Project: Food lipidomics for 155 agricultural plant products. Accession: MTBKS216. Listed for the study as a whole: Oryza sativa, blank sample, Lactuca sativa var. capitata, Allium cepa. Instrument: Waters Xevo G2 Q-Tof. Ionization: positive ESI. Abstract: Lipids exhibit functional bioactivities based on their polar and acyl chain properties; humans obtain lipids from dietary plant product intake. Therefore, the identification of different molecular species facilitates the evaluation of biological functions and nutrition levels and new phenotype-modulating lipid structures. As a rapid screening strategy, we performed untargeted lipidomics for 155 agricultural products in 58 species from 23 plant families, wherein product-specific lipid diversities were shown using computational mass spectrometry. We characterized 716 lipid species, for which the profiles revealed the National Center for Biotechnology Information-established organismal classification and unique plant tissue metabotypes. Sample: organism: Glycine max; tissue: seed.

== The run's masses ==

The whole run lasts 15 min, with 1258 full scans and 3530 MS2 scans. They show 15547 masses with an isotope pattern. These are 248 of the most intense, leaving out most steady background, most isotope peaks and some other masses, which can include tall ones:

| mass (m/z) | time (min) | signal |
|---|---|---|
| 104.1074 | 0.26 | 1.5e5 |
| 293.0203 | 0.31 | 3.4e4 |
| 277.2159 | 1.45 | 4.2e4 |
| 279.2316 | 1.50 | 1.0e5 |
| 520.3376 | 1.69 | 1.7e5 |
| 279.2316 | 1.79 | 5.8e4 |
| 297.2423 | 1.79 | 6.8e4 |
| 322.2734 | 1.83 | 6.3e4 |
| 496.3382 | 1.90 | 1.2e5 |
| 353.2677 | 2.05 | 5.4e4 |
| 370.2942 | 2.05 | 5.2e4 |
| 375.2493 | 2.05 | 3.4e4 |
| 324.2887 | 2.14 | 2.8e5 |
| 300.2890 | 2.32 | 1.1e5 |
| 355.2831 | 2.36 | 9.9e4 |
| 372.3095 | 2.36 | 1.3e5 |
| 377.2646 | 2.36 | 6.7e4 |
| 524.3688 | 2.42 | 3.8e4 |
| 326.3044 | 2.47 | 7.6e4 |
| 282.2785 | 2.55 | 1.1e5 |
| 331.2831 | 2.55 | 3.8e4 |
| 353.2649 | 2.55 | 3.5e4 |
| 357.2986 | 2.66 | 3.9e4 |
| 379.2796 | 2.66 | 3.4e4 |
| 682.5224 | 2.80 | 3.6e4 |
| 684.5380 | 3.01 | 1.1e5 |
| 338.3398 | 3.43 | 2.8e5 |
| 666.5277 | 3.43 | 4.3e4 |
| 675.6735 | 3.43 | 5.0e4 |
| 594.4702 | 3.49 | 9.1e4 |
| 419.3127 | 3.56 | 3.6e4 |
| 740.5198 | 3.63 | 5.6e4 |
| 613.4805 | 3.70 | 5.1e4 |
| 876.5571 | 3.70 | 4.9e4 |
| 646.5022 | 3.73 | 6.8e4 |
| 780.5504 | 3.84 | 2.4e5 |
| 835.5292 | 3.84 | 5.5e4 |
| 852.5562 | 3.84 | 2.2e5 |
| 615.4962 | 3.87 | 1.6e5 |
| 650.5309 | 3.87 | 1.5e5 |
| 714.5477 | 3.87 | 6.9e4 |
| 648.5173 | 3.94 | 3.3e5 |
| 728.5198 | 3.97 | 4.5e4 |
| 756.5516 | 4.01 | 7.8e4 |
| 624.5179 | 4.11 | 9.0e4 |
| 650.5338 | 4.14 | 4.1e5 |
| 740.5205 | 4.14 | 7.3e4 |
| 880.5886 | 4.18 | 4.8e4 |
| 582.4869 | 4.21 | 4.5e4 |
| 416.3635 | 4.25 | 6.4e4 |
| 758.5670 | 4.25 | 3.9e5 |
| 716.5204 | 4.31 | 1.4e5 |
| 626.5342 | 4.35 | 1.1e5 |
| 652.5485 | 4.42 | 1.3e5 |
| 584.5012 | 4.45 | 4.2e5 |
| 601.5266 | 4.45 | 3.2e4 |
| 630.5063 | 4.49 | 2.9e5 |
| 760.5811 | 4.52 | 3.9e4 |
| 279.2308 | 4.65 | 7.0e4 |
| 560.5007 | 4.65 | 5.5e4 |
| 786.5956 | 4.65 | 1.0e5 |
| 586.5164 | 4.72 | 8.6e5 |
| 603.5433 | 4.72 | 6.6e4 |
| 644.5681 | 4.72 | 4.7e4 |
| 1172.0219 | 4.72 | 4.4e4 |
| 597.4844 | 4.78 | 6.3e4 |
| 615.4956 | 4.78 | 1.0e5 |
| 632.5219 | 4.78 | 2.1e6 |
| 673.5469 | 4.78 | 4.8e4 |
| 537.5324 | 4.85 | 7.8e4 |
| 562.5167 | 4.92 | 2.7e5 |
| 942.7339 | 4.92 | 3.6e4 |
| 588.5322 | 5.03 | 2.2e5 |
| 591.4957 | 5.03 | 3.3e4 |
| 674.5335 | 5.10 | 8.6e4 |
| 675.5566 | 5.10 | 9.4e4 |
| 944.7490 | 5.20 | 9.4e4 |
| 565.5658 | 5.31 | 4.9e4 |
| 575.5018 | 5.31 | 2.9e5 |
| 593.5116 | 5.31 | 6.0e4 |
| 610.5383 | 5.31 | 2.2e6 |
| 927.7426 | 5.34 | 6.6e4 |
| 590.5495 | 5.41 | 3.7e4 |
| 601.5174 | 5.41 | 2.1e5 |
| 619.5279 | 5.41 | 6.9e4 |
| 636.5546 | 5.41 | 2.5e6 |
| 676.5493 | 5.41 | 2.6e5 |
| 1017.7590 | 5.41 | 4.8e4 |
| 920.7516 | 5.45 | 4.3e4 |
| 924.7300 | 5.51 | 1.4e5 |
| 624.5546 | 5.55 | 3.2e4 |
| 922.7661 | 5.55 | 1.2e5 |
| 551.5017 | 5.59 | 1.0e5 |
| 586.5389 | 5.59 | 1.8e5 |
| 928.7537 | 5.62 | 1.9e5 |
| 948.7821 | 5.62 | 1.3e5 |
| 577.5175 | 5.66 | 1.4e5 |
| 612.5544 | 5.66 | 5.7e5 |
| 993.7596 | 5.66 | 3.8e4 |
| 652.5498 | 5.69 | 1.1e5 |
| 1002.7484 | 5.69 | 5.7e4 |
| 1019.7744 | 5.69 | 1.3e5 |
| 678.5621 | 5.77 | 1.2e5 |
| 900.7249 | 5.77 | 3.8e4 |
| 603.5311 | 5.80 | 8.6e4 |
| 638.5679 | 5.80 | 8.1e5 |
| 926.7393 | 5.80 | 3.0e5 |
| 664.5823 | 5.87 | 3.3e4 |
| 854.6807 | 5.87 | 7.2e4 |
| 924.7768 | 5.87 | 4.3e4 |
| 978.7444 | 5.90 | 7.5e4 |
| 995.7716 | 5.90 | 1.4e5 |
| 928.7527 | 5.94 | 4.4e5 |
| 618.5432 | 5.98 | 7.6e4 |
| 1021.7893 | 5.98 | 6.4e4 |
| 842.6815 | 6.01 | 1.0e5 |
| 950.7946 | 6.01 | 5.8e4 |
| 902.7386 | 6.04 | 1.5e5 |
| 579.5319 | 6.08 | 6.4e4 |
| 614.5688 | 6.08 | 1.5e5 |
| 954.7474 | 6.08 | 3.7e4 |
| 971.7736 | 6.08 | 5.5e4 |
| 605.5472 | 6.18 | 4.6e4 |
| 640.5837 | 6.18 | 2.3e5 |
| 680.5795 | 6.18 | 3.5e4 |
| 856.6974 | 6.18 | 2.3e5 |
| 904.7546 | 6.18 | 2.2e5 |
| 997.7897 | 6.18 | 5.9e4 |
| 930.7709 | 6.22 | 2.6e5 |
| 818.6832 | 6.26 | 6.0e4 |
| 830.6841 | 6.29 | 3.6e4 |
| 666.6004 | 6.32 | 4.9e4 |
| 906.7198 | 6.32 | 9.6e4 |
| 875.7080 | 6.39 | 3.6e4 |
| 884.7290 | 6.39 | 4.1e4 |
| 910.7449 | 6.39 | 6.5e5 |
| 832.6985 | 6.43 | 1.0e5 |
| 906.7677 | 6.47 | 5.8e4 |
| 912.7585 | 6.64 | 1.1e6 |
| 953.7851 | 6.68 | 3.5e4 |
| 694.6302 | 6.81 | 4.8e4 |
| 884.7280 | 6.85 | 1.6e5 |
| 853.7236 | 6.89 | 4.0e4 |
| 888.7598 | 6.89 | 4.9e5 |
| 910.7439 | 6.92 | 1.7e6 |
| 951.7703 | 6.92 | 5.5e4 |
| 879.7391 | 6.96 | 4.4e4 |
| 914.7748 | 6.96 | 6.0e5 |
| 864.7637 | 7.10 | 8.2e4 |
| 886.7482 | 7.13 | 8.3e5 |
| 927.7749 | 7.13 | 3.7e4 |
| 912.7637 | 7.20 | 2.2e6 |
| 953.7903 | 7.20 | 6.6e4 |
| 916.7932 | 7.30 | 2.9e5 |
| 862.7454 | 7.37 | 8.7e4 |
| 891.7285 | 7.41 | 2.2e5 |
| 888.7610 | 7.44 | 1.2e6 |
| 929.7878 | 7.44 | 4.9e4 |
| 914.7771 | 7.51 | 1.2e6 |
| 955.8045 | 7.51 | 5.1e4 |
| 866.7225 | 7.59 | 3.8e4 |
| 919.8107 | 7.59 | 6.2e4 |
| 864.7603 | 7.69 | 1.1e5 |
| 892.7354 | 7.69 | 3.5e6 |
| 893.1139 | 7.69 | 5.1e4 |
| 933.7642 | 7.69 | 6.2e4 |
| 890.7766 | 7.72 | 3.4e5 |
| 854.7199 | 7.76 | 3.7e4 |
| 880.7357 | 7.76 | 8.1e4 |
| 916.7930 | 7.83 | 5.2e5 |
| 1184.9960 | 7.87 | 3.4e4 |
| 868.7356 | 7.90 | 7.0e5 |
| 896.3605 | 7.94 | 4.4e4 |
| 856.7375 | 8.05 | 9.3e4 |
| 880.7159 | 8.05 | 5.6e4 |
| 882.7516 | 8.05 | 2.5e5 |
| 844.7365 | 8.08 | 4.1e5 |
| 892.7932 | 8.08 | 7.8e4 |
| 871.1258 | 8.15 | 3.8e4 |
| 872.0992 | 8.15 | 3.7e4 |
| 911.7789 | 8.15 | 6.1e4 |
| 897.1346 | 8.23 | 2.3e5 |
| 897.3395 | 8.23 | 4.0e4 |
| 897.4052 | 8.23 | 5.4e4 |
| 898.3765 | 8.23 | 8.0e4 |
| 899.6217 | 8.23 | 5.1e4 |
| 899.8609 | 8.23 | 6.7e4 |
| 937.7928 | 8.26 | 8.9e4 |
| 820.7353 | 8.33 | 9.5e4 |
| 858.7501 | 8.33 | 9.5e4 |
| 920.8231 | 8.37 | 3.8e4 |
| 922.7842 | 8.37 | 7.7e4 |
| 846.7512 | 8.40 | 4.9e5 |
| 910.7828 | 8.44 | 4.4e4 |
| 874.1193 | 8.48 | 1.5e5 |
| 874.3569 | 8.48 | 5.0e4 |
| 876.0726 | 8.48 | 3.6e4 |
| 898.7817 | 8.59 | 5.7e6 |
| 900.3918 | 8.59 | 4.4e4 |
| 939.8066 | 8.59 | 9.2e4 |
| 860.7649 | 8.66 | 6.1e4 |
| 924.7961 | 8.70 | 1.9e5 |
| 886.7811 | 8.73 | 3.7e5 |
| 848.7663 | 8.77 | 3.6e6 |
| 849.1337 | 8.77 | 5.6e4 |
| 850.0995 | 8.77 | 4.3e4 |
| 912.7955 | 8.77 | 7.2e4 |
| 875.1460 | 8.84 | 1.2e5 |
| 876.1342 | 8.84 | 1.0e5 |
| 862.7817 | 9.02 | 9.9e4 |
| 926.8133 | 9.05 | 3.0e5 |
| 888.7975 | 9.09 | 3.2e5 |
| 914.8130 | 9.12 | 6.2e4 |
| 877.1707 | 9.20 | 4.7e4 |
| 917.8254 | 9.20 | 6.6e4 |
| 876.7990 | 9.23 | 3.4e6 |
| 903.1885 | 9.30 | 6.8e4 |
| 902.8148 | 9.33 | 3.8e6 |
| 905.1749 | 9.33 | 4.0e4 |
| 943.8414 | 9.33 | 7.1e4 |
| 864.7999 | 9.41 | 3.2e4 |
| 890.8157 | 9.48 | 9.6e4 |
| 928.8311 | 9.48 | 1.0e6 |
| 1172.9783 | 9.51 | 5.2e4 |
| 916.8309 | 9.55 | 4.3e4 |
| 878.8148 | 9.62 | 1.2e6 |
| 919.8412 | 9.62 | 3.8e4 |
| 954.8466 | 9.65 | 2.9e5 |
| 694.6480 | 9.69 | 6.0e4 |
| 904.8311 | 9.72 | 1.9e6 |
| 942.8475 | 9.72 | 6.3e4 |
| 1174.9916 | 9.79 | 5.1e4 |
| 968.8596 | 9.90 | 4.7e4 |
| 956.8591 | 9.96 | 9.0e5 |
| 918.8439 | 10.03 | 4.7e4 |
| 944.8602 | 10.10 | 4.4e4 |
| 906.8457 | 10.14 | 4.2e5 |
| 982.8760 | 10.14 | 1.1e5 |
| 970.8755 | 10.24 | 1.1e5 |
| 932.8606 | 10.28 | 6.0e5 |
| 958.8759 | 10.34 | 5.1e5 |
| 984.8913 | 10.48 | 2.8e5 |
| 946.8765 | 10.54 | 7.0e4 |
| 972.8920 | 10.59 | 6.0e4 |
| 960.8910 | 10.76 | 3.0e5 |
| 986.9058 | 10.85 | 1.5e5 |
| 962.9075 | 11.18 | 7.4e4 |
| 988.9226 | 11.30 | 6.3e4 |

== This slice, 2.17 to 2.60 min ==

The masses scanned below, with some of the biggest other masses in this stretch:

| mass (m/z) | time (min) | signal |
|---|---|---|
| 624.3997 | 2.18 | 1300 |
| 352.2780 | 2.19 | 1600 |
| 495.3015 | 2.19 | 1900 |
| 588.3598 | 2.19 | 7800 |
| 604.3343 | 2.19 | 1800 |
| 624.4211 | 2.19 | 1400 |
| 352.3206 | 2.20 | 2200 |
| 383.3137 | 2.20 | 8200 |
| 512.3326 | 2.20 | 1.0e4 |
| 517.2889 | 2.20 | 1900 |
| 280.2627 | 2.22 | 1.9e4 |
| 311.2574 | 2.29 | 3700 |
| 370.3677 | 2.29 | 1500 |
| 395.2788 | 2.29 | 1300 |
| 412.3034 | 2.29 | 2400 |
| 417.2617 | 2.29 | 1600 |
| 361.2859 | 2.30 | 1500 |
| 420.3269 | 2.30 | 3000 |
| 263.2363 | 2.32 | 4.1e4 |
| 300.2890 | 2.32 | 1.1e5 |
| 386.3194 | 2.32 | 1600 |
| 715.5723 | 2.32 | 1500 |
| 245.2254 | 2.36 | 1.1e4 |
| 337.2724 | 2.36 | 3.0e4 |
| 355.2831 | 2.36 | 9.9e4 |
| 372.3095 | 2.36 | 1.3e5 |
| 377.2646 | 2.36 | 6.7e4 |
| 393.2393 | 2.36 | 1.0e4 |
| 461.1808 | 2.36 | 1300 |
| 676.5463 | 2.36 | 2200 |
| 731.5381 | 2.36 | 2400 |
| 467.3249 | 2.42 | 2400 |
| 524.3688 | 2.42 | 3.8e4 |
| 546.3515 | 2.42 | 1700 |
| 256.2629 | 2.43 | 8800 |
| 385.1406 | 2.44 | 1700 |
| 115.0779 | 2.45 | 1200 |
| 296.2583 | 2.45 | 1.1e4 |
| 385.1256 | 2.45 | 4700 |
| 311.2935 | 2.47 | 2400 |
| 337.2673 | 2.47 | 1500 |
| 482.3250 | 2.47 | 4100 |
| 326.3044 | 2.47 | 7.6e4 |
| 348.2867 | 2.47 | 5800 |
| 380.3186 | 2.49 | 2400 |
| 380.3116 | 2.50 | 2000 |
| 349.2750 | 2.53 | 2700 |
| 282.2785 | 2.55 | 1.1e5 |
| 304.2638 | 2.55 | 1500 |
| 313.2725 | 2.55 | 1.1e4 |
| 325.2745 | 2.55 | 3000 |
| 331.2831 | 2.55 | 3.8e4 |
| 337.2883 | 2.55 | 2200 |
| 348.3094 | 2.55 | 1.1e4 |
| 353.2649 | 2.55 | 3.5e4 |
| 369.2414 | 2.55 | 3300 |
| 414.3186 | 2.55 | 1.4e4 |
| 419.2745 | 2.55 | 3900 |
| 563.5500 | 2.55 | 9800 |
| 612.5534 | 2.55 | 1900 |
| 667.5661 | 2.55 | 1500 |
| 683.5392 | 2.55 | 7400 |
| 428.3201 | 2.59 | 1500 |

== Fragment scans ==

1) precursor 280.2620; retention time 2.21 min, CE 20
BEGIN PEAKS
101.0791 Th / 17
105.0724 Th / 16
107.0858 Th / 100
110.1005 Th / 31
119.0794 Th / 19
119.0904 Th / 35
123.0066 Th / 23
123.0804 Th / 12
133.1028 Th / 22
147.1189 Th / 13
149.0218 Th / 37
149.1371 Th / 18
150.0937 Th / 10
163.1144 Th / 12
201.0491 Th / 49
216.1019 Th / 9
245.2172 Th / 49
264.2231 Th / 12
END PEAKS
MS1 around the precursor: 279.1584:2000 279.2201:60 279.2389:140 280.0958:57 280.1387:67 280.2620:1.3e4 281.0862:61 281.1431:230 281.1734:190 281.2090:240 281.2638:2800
Best ion formula, uncertain: C18H34NO+. Much of the strong signal is not assigned to this ion.

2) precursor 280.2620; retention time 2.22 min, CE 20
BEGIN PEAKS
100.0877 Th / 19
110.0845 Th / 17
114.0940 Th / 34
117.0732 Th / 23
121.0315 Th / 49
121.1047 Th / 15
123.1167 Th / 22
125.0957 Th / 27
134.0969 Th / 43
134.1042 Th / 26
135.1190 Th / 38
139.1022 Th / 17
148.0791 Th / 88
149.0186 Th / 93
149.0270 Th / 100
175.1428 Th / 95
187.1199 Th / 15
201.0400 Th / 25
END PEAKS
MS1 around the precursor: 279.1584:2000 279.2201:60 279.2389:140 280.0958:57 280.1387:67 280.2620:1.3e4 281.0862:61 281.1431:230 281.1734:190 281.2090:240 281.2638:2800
Best ion formula, uncertain: C18H34NO+. Much of the strong signal is not assigned to this ion.

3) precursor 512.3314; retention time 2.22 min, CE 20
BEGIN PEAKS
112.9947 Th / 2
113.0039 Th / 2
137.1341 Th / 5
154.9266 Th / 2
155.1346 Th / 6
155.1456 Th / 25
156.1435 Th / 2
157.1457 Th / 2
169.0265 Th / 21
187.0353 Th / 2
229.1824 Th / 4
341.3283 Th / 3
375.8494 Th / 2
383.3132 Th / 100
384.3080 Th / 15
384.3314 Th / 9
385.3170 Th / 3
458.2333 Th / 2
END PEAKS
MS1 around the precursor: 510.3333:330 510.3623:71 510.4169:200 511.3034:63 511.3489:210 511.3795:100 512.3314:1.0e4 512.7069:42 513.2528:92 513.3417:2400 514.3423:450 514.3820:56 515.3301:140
Best ion formula, uncertain: C24H51NO8P+. The call may need more than this one scan.
Peak assignments: 169.0265 = C4H10O5P+ | 383.3132 = C23H43O4+
Chance of each structure for C24H47O8P [M+NH4]+: CCCCCCCCCC(=O)OCC(COP(=O)(O)OC)OC(=O)CCCCCCCCC (0.37) | something else (0.63)

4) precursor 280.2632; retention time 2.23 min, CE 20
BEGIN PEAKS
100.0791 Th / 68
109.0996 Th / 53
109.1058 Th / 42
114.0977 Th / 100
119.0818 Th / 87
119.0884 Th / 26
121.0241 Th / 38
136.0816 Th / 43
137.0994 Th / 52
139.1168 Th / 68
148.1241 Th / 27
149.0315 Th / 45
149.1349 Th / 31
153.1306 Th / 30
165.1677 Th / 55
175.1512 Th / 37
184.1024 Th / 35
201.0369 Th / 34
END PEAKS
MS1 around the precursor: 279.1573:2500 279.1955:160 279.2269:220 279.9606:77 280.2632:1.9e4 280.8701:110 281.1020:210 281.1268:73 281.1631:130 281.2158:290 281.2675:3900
Best ion formula, uncertain: C18H34NO+. A better scan would help confirm this. Much of the strong signal is not assigned to this ion.

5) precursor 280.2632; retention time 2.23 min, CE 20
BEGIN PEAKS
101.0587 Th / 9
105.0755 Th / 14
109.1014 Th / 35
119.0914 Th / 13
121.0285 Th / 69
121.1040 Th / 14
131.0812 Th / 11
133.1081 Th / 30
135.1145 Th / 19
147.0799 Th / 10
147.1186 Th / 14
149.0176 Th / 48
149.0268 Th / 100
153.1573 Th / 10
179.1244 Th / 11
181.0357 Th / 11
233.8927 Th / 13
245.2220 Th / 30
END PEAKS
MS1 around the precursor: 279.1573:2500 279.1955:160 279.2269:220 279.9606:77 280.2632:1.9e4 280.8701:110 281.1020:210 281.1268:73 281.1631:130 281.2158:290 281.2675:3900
Best ion formula, uncertain: C18H34NO+. A better scan would help confirm this. Much of the strong signal is not assigned to this ion.

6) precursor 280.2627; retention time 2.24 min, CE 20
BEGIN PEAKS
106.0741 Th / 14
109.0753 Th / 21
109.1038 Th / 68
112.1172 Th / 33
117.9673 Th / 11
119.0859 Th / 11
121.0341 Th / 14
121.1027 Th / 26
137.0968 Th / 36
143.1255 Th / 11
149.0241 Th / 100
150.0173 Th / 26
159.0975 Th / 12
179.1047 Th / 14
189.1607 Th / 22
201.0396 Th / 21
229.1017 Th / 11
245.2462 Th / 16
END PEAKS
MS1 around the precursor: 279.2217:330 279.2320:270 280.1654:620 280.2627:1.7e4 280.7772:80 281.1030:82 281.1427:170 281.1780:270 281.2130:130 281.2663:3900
Best ion formula, uncertain: C18H34NO+. A better scan would help confirm this. Much of the strong signal is not assigned to this ion.

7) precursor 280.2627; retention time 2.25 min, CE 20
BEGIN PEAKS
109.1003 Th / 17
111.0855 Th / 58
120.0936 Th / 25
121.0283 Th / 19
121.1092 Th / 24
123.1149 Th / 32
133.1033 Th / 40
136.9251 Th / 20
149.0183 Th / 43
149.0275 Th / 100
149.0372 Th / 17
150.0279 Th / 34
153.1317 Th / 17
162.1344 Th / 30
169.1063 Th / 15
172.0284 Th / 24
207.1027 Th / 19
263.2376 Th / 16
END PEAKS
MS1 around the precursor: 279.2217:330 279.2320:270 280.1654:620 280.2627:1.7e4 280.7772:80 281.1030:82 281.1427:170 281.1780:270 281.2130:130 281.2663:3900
Best ion formula, uncertain: C18H34NO+. Much of the strong signal is not assigned to this ion.

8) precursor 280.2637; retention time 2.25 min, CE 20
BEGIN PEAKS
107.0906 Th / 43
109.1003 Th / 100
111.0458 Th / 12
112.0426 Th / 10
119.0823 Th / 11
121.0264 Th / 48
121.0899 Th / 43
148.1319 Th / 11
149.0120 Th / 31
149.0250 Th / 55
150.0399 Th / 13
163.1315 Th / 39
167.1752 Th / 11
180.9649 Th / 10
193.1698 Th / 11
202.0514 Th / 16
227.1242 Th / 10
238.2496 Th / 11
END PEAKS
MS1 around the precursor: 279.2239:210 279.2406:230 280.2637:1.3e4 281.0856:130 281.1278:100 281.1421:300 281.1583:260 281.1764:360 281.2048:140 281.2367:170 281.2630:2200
Best ion formula, uncertain: C18H34NO+. A better scan would help confirm this. Much of the strong signal is not assigned to this ion.

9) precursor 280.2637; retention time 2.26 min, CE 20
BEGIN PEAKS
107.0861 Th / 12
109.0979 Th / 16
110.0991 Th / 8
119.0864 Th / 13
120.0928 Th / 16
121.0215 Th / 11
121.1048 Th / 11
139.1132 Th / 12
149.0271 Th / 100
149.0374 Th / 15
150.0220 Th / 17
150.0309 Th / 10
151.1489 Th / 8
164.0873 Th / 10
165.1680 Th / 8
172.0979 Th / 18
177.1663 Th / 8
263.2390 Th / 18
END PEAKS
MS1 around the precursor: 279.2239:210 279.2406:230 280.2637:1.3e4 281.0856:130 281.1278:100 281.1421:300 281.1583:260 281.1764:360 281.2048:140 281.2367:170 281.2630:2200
Best ion formula, uncertain: C18H34NO+. A better scan would help confirm this.

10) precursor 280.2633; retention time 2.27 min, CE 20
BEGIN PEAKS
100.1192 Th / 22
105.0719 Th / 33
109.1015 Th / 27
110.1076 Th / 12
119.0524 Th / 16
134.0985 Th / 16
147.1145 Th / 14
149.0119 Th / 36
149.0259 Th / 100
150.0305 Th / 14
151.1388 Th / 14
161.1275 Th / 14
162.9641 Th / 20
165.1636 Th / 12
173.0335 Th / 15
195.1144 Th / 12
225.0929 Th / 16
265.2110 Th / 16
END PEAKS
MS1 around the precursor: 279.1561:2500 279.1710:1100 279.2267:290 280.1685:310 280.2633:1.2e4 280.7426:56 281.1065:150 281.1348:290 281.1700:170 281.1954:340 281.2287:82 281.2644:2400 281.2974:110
Best ion formula, uncertain: C18H34NO+. A better scan would help confirm this. Much of the strong signal is not assigned to this ion.

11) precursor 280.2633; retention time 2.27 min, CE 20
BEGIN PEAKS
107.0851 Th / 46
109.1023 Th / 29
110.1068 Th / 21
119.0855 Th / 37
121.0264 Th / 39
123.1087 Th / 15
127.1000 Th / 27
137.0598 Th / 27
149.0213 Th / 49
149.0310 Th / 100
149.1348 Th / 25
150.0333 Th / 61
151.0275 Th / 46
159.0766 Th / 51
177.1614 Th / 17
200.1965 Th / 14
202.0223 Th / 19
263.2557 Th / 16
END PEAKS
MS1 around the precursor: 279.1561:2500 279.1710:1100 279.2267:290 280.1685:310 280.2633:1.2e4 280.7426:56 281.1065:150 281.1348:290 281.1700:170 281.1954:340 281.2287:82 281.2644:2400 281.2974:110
Best ion formula, uncertain: C18H34NO+. A better scan would help confirm this. Much of the strong signal is not assigned to this ion.

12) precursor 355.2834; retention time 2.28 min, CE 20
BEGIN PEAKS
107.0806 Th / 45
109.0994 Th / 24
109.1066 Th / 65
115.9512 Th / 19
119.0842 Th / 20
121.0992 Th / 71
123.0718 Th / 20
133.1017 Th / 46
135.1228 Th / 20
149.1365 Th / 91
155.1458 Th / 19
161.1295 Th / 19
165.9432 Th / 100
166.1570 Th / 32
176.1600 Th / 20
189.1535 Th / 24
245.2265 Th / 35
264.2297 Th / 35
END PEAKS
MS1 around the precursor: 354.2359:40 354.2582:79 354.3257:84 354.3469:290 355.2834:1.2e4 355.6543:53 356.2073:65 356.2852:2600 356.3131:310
Best ion formula, uncertain: C21H39O4+. Much of the strong signal is not assigned to this ion.

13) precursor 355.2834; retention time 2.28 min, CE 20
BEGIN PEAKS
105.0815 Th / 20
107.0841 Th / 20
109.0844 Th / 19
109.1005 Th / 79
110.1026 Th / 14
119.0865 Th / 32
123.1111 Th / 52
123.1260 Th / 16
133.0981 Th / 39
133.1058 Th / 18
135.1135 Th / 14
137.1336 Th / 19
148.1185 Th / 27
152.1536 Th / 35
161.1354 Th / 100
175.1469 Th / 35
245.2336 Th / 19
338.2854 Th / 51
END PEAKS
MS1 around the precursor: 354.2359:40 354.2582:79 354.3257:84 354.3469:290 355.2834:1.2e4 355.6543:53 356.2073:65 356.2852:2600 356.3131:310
Best ion formula, uncertain: C21H39O4+. Much of the strong signal is not assigned to this ion.

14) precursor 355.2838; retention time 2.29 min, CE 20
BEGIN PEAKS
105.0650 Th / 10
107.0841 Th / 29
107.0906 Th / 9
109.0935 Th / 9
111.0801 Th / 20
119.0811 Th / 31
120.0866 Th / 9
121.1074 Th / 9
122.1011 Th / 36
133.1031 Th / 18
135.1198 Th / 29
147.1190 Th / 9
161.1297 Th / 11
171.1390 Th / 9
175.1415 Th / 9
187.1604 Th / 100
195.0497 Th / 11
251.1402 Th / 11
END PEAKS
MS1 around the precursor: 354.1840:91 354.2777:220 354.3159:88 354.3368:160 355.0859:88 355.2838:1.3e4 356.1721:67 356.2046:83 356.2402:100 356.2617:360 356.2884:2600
Best ion formula, uncertain: C21H39O4+. Much of the strong signal is not assigned to this ion.

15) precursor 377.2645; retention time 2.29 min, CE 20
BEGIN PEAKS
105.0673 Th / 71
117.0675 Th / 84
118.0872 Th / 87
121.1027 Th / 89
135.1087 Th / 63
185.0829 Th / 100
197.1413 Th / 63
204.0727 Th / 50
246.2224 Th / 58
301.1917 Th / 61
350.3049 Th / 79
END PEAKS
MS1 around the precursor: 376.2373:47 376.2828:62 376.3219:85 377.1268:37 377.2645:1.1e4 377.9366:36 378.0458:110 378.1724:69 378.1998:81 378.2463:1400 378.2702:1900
Appears at about the same time as scan 12, and together they fit one molecule, C21H38O4, as [M+H]+ there and [M+Na]+ here. So this ion is probably C21H38NaO4+.

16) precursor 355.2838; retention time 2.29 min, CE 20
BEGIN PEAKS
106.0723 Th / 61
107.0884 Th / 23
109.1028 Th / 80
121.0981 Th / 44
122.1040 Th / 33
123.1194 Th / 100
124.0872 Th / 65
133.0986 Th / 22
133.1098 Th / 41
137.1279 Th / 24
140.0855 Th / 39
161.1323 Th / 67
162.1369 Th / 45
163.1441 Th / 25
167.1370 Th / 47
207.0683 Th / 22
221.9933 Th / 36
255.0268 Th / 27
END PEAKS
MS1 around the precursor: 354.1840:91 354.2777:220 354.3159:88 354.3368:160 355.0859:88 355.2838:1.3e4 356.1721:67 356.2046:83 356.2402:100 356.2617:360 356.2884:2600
Best ion formula, uncertain: C21H39O4+. Much of the strong signal is not assigned to this ion.

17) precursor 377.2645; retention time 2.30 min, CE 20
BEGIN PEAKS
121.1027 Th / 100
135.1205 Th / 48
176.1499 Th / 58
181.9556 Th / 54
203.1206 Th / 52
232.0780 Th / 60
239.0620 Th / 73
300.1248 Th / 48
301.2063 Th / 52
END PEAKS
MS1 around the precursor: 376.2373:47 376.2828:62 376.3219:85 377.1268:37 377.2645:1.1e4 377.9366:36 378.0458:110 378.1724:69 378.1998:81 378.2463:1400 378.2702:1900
Comes out with scan 12, and together they fit one molecule, C21H38O4, as [M+H]+ there and [M+Na]+ here. So this ion is probably C21H38NaO4+.

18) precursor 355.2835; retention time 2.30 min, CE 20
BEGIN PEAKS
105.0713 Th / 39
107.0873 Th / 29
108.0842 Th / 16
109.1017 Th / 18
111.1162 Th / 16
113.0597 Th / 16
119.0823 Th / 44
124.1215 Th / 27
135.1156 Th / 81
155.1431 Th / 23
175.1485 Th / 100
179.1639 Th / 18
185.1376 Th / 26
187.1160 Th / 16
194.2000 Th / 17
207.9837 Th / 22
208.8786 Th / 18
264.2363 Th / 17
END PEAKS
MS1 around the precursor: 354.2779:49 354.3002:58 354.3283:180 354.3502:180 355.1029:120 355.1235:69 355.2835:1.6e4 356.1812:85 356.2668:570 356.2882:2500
Composition C21H39O4+; not identified further. Much of the strong signal is not assigned to this ion.

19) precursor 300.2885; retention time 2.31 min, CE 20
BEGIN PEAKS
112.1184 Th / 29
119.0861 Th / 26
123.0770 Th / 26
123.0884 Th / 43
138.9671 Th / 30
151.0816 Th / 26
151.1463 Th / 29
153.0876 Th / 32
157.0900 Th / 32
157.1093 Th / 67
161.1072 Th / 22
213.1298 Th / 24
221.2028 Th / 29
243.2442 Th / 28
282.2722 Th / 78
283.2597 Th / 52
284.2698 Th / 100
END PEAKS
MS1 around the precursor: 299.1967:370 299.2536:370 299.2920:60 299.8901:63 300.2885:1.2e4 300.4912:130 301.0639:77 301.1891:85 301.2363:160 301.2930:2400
Best ion formula, uncertain: C18H38NO2+. Much of the strong signal is not assigned to this ion.

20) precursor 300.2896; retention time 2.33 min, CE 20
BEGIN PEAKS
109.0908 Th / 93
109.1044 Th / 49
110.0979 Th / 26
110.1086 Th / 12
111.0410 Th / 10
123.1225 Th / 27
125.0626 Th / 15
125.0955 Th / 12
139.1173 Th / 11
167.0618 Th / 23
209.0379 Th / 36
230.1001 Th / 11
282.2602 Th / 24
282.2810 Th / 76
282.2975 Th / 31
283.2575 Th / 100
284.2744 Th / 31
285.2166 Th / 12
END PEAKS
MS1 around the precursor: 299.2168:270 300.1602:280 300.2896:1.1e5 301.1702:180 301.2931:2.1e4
Best ion formula, uncertain: C18H38NO2+. Much of the strong signal is not assigned to this ion.

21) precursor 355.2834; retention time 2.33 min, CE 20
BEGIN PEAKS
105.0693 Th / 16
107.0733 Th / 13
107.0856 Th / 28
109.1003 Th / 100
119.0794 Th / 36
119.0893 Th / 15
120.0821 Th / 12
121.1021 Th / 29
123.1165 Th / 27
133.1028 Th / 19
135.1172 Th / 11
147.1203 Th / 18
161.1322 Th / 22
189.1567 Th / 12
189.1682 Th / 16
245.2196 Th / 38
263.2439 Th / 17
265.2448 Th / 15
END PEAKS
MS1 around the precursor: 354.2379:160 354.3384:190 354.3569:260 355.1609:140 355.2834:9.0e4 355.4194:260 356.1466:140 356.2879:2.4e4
Low-mass fragments fit 109.1003 C8H13+, 107.0856 C8H11+, 105.0693 C8H9+. No confident formula. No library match.

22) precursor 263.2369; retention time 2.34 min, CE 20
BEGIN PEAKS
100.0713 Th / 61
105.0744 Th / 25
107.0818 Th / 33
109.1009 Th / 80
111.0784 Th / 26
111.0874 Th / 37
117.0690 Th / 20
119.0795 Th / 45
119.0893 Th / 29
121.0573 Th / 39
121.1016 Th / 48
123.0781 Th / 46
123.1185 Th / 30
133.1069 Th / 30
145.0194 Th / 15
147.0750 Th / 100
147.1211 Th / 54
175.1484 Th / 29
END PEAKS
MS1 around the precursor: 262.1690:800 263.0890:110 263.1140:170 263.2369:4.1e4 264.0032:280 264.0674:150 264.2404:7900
Best ion formula, uncertain: C18H31O+. Much of the strong signal is not assigned to this ion.

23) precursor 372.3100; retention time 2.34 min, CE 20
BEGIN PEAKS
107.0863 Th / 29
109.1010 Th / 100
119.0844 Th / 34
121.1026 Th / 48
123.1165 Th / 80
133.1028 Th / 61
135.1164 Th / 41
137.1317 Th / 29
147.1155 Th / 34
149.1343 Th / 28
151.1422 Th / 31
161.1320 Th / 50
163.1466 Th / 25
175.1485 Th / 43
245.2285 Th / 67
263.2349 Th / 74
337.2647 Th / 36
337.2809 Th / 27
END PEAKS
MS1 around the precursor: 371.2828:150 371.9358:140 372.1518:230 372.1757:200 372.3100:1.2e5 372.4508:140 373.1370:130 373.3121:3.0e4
Comes out with scan 12, and the two masses fit one molecule, C21H38O4, as [M+H]+ there and [M+NH4]+ here. So this ion is probably C21H42NO4+.

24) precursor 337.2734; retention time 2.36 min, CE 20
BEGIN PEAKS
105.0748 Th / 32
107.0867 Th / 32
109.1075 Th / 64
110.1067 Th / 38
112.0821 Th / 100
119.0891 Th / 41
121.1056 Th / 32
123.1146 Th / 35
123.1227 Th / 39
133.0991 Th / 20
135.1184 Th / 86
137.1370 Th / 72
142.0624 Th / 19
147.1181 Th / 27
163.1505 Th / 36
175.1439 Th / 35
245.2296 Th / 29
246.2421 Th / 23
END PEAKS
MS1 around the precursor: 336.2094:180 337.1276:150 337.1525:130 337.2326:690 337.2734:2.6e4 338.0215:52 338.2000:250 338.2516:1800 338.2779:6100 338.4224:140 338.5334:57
Best ion formula, uncertain: C21H37O3+. Much of the strong signal is not assigned to this ion.

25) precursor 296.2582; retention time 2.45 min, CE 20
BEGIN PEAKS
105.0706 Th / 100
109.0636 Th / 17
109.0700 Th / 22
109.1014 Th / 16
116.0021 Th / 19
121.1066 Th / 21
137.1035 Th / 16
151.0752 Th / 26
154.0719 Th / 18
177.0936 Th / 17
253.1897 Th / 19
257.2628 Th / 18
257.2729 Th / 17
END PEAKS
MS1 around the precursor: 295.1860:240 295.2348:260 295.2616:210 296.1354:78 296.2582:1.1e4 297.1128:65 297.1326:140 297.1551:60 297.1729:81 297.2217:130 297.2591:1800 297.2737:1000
Best ion formula, uncertain: C18H34NO2+. Much of the strong signal is not assigned to this ion.

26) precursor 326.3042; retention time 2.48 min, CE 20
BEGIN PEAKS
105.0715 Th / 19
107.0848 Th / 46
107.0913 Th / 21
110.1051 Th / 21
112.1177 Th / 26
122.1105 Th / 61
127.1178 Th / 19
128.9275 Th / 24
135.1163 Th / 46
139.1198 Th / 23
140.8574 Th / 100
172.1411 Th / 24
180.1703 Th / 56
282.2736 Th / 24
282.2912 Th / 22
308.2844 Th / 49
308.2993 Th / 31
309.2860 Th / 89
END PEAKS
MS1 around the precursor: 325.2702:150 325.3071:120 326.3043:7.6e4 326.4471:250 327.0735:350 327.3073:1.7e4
Composition C20H40NO2+; not identified further. Much of the strong signal is not assigned to this ion.

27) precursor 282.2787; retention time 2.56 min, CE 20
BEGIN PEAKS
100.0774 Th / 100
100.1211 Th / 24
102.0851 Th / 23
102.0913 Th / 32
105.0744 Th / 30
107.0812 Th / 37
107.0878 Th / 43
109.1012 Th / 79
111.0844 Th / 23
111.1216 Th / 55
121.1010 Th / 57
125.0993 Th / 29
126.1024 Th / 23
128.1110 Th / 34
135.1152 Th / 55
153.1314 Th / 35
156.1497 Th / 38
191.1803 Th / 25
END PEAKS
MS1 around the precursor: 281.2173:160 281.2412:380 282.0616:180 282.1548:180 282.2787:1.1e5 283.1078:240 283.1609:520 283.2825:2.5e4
Best ion formula, uncertain: C18H36NO+. Much of the strong signal is not assigned to this ion.

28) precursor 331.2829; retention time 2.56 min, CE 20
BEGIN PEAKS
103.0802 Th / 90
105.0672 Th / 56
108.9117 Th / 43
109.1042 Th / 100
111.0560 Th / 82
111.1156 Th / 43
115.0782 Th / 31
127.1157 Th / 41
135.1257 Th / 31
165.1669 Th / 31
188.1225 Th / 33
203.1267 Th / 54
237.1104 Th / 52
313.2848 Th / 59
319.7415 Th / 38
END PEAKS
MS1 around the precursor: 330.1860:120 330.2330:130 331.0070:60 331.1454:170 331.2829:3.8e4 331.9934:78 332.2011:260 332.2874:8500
Best ion formula, uncertain: C19H39O4+. Much of the strong signal is not assigned to this ion.

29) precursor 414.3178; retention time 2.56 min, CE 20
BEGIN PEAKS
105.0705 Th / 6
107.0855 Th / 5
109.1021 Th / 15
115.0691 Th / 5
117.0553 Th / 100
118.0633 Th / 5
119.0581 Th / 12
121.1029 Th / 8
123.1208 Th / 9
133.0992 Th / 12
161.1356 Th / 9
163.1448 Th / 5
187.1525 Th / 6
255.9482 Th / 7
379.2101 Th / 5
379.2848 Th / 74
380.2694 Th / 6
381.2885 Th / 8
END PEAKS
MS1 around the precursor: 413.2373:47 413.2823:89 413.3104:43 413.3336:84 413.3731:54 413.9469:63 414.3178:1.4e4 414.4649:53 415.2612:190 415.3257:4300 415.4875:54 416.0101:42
Low-mass fragments fit 117.0553 C5H9O3+, 109.1021 C8H13+, 105.0705 C8H9+. Candidate ion formulas, none certain: C23H44NO5+ 0.13. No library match.

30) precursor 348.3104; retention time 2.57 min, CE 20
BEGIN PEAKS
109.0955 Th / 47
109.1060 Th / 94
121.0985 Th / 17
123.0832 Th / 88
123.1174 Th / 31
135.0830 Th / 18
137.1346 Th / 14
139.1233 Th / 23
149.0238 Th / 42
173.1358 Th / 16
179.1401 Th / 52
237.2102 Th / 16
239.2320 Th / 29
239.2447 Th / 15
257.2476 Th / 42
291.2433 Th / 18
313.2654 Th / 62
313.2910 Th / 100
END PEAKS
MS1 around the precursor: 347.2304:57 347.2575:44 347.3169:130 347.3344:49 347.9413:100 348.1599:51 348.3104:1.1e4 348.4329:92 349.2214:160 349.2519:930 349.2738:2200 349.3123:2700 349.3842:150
Best ion formula, uncertain: C19H42NO4+. This ion alone may not settle the call. Much of the strong signal is not assigned to this ion.

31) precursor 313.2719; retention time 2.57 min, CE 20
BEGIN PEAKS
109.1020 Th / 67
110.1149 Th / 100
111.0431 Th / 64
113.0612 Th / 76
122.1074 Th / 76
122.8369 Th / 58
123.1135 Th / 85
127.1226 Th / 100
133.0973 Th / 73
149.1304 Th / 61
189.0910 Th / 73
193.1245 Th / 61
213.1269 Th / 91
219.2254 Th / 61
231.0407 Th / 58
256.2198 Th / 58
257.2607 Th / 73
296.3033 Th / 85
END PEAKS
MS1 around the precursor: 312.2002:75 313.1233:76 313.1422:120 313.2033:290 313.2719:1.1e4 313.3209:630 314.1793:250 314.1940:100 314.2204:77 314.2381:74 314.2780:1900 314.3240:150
Best ion formula, uncertain: C19H37O3+. This ion alone may not settle the call. Much of the strong signal is not assigned to this ion.

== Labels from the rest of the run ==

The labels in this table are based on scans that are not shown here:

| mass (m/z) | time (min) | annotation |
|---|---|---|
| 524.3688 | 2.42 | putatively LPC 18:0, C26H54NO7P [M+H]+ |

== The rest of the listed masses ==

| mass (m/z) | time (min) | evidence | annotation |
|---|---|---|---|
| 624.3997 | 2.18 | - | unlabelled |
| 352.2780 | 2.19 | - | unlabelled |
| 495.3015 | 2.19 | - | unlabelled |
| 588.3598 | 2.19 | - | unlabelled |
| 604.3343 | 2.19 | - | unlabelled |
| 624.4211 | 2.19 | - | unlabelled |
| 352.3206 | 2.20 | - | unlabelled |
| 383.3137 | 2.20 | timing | probably an in-source fragment of the molecule that gives 512.3326 (tentatively C24H51NO8P+) |
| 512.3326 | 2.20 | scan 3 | tentatively C24H51NO8P+ |
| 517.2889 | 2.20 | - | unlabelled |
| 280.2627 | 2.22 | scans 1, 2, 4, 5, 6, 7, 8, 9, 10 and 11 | tentatively C18H34NO+ (the spectrum may be mixed) |
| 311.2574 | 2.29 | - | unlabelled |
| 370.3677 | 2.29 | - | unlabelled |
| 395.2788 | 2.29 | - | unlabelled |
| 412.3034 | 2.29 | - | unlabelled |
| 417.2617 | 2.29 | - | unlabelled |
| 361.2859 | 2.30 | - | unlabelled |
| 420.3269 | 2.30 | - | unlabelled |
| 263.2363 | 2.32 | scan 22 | tentatively C18H31O+ (the spectrum may be mixed) |
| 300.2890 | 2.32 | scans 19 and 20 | tentatively C18H38NO2+ (the spectrum may be mixed) |
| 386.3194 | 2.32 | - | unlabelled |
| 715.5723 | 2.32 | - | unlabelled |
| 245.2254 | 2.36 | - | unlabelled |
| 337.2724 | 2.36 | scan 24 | tentatively C21H37O3+ (the spectrum may be mixed) |
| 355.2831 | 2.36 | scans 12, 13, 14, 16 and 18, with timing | probably [M+H]+ of the molecule that gives 372.3095 (C21H38O4) |
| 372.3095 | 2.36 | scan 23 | probably C21H42NO4+, which with 355.2831, 377.2646, 393.2393 and 731.5381 fits [M+NH4]+ of C21H38O4 |
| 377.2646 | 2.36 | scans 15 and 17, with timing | probably [M+Na]+ of the molecule that gives 372.3095 (C21H38O4) |
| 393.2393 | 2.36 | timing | probably [M+K]+ of the molecule that gives 372.3095 (C21H38O4) |
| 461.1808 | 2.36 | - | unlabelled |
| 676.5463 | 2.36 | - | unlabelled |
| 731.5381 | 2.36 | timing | probably [2M+Na]+ of the molecule that gives 372.3095 (C21H38O4) |
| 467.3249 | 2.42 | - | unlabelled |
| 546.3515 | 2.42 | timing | probably [M+Na]+ of the molecule that gives 524.3688 (putatively LPC 18:0) |
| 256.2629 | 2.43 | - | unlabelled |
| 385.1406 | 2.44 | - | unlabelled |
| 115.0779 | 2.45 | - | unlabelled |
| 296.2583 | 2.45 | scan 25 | tentatively C18H34NO2+ (the spectrum may be mixed) |
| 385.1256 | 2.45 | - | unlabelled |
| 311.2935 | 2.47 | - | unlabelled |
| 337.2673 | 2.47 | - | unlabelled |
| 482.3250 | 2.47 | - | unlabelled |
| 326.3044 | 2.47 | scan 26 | probably C20H40NO2+ (the spectrum may be mixed) |
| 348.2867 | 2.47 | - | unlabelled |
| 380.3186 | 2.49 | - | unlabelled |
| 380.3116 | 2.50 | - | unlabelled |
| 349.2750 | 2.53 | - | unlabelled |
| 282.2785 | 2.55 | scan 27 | tentatively C18H36NO+ (the spectrum may be mixed) |
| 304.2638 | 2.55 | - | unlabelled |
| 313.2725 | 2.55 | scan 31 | tentatively C19H37O3+ (the spectrum may be mixed) |
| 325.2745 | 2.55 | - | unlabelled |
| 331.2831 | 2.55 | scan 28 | tentatively C19H39O4+ (the spectrum may be mixed), which with 353.2649, 369.2414 and 683.5392 fits [M+H]+ of C19H38O4 |
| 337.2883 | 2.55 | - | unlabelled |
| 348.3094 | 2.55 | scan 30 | tentatively C19H42NO4+ (the spectrum may be mixed) |
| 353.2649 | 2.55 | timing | probably [M+Na]+ of the molecule that gives 331.2831 (tentatively C19H38O4) |
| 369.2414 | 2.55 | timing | probably [M+K]+ of the molecule that gives 331.2831 (tentatively C19H38O4) |
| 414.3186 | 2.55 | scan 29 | unlabelled |
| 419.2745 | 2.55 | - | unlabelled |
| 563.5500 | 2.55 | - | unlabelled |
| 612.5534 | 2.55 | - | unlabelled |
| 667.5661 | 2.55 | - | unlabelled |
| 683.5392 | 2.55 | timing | probably [2M+Na]+ of the molecule that gives 331.2831 (tentatively C19H38O4) |
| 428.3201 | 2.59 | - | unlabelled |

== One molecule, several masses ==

- At 2.36 min, 5 masses probably come from one molecule, C21H38O4: 372.3095 [M+NH4]+, 355.2831 [M+H]+, 377.2646 [M+Na]+, 393.2393 [M+K]+ and 731.5381 [2M+Na]+.
- At 2.42 min, 2 masses probably come from one molecule, putatively LPC 18:0 (C26H54NO7P): 524.3688 [M+H]+ and 546.3515 [M+Na]+.
- At 2.55 min, 4 masses probably come from one molecule, C19H38O4: 331.2831 [M+H]+, 353.2649 [M+Na]+, 369.2414 [M+K]+ and 683.5392 [2M+Na]+.